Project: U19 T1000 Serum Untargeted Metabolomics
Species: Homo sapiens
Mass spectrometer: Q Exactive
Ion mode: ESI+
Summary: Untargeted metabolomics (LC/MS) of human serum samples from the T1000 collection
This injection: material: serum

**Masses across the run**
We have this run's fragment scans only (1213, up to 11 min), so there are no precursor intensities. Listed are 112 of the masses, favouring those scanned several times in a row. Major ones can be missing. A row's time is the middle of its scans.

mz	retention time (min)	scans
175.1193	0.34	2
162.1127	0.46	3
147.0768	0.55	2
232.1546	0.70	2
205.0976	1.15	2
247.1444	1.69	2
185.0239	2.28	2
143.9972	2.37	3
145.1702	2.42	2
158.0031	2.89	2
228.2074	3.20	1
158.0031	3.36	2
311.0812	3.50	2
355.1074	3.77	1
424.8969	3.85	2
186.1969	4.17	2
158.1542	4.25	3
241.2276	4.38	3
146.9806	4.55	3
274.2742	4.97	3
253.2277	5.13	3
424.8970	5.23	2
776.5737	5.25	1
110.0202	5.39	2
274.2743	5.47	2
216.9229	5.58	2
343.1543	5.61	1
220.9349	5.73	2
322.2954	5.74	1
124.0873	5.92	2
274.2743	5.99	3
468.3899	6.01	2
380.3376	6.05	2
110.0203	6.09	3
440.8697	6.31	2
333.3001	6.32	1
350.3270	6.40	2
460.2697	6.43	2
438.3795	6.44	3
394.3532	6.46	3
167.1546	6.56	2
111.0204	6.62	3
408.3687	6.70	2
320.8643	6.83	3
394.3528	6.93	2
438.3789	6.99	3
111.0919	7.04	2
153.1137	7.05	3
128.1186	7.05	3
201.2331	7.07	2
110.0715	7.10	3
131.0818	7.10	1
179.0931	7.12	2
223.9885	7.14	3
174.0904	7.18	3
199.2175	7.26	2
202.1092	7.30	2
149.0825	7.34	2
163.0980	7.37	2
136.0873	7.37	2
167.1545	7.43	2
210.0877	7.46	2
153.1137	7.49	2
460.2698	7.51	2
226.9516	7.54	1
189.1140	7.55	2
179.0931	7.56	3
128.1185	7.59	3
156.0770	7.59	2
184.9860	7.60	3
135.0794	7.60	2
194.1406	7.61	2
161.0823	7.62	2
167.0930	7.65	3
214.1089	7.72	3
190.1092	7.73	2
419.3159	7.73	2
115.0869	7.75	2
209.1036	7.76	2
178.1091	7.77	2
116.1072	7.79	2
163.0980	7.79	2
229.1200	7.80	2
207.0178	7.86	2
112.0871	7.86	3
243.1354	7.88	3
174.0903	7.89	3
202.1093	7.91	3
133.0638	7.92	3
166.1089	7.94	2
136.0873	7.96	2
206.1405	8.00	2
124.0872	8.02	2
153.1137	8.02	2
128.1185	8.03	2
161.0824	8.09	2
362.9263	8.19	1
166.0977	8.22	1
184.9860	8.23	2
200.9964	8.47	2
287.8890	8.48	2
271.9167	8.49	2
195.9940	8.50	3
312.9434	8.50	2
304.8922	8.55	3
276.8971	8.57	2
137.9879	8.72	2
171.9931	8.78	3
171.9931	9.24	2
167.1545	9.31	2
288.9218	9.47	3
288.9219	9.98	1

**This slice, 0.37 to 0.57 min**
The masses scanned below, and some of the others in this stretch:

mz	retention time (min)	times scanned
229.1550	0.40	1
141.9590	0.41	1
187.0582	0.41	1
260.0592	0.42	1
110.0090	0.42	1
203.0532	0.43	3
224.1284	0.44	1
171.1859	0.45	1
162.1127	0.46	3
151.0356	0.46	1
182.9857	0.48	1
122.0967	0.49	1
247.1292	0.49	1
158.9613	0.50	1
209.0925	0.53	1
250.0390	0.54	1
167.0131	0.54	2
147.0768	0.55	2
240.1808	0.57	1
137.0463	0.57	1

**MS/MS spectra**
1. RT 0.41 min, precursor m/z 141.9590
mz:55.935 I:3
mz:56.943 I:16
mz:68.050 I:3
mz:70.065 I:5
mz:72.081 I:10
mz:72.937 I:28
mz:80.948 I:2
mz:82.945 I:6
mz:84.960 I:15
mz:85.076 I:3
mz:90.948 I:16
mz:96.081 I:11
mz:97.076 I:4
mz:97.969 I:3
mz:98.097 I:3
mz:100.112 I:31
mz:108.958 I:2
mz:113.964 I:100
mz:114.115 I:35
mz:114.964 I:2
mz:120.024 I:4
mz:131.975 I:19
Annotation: Likely inorganic or metal-containing ion.

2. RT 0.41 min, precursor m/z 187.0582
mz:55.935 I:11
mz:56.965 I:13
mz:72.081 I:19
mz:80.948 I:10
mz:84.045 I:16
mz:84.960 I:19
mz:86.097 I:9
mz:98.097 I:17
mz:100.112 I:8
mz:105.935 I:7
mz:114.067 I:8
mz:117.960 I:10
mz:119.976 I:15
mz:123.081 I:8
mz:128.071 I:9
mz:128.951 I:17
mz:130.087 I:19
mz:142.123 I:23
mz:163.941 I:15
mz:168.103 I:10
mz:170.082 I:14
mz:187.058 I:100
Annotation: Fragments with one fitting formula: 114.067 C4H8N3O+, 84.045 C4H6NO+. Possible markers: 84.045 (glutamate or glutamine fragment).

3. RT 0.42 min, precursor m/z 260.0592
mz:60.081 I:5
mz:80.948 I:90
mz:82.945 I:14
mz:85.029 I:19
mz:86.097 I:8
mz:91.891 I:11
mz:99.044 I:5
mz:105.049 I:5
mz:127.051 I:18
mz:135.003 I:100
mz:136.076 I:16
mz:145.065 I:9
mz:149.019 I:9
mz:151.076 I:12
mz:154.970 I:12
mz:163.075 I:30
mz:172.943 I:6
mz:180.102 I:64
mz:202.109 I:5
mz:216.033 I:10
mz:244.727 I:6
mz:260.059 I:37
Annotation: Ion formula probably C10H14NO5S+. The call may need more than this one scan. Some main peaks are unassigned, so the spectrum may be mixed.

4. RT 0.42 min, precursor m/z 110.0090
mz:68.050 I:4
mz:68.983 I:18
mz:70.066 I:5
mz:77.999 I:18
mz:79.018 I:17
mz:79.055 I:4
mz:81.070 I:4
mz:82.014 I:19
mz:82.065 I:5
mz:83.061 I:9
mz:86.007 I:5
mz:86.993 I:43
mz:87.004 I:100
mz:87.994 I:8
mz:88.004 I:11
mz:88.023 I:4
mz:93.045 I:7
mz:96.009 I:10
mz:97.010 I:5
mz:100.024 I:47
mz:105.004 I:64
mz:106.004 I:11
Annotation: Probably not a sample metabolite as such: magnesium adduct ion, MgC3H4NO2+.

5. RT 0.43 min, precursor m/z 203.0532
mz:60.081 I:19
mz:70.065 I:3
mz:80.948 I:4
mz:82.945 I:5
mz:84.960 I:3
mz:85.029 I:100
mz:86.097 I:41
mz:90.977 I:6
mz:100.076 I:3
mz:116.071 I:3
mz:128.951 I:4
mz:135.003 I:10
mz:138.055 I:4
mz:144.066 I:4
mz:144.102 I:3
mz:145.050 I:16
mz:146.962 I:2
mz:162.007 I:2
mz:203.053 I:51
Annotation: Fragments with one fitting formula: 85.029 C4H5O2+. Possible markers: 85.029 (the acylcarnitine marker).

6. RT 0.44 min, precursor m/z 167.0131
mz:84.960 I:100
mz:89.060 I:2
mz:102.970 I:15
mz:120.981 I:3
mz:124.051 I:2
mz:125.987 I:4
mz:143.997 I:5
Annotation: Likely inorganic or metal-containing ion.

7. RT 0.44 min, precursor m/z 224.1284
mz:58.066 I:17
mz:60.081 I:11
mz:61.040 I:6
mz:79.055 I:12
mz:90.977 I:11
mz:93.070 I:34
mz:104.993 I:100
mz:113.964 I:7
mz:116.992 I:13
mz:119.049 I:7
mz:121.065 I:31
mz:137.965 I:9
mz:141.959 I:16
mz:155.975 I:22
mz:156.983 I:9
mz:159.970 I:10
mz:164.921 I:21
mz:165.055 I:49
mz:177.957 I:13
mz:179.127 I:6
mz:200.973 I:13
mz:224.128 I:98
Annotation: Ion formula probably C12H18NO3+.

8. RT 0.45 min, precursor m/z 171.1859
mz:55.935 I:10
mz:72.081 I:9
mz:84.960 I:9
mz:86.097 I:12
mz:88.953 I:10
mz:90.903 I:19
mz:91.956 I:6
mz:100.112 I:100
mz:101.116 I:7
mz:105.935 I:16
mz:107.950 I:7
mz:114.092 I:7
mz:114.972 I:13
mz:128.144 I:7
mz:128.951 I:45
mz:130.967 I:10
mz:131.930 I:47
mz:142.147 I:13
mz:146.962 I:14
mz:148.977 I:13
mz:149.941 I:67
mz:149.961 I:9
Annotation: Ion C10H23N2+, likely [M+H]+ of C10H22N2; structure open. Some main peaks are unassigned, so the spectrum may be mixed.

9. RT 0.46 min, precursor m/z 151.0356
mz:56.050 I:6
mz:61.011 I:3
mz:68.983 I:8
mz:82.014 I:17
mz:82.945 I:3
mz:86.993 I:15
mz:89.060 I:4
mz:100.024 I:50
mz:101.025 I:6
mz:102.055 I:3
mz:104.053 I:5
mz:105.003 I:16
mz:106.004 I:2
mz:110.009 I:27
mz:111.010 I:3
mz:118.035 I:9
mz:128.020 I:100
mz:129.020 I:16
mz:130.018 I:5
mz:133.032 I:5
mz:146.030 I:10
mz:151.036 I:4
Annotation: Probably not a sample metabolite as such: magnesium adduct ion, MgC5H7N2O2+.

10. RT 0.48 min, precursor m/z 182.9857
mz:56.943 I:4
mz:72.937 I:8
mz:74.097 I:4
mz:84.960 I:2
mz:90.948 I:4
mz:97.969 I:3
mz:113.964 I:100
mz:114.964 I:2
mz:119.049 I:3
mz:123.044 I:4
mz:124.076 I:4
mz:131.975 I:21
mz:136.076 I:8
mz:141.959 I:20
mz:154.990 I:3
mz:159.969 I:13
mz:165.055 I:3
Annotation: Likely inorganic or metal-containing ion.

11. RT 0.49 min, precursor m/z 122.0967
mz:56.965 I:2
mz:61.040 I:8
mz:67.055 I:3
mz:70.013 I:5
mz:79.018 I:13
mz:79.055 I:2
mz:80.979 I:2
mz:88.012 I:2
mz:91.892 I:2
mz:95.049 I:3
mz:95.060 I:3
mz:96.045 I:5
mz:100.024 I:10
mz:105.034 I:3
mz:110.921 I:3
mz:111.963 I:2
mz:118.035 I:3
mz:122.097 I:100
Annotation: Ion formula C8H12N+; adduct and structure open. A better scan would help confirm this.

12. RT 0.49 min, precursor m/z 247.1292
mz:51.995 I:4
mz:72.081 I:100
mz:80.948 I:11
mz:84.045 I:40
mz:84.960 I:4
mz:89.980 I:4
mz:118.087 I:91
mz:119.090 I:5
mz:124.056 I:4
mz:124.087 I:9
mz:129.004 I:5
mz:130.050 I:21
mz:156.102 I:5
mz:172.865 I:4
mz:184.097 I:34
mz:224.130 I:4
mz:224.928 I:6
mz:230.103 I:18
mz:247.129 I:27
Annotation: [M+H]+ of C10H18N2O5; best candidate, uncertain: gamma-glutamylvaline, CC(C)C(NC(=O)CCC(N)C(=O)O)C(=O)O. Likely class: Carboxylic acids and derivatives.
Ranked candidates for C10H18N2O5 [M+H]+:
  gamma-glutamylvaline, CC(C)C(NC(=O)CCC(N)C(=O)O)C(=O)O 70%
  2-amino-5-[[(1S)-1-carboxybutyl]amino]-5-oxopentanoic acid, CCCC(NC(=O)CCC(N)C(=O)O)C(=O)O 4%
  something else 26%
Peak assignments:
  72.081 C4H10N+
  84.045 C4H6NO+
  118.087 C5H12NO2+
  130.050 C5H8NO3+
  156.102 C8H14NO2+
  184.097 C9H14NO3+
  230.103 C10H16NO5+
  247.129 C10H19N2O5+ precursor

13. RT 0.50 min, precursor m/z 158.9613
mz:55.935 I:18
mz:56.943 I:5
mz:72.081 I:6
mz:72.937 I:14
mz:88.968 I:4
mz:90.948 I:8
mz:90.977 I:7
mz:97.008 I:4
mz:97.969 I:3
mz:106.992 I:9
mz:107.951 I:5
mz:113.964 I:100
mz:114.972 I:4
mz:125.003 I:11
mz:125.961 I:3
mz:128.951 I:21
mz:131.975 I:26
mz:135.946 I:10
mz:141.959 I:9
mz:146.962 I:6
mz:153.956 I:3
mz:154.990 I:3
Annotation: Likely salt cluster ion.

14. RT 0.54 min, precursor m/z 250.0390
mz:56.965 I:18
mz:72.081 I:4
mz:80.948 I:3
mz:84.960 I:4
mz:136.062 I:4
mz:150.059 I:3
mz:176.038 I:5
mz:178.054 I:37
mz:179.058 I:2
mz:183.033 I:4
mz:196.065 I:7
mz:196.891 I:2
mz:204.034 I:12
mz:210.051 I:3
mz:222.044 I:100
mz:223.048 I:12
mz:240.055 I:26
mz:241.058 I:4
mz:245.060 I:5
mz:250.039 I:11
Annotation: Probably not a sample metabolite as such: calcium adduct ion, CaC10H12NO4+.

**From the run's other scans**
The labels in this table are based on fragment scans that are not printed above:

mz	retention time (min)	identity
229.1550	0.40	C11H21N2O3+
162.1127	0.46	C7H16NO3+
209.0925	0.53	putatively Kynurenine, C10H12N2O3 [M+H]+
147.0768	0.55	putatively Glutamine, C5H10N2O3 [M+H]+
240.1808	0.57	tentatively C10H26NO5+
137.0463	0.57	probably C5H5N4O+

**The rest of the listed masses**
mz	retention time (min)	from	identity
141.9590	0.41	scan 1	probably an inorganic or metal-containing ion
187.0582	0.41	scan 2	unknown
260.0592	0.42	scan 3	tentatively C10H14NO5S+ (the spectrum may be mixed)
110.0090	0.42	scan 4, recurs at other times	probably a magnesium adduct ion (perhaps background, or a peak's tail)
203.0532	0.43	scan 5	unknown
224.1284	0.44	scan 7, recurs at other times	tentatively C12H18NO3+ (perhaps background, or a peak's tail)
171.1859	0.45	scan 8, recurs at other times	probably C10H22N2 [M+H]+ (the spectrum may be mixed) (perhaps background, or a peak's tail)
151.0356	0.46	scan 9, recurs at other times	probably a magnesium adduct ion (perhaps background, or a peak's tail)
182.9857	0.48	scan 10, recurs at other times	probably an inorganic or metal-containing ion (perhaps background, or a peak's tail)
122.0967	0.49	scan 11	probably C8H12N+
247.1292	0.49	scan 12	tentatively gamma-glutamylvaline, C10H18N2O5 [M+H]+
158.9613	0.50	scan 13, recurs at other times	probably a salt cluster ion (perhaps background, or a peak's tail)
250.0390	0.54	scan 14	probably a calcium adduct ion
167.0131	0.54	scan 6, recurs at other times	probably an inorganic or metal-containing ion (perhaps background, or a peak's tail)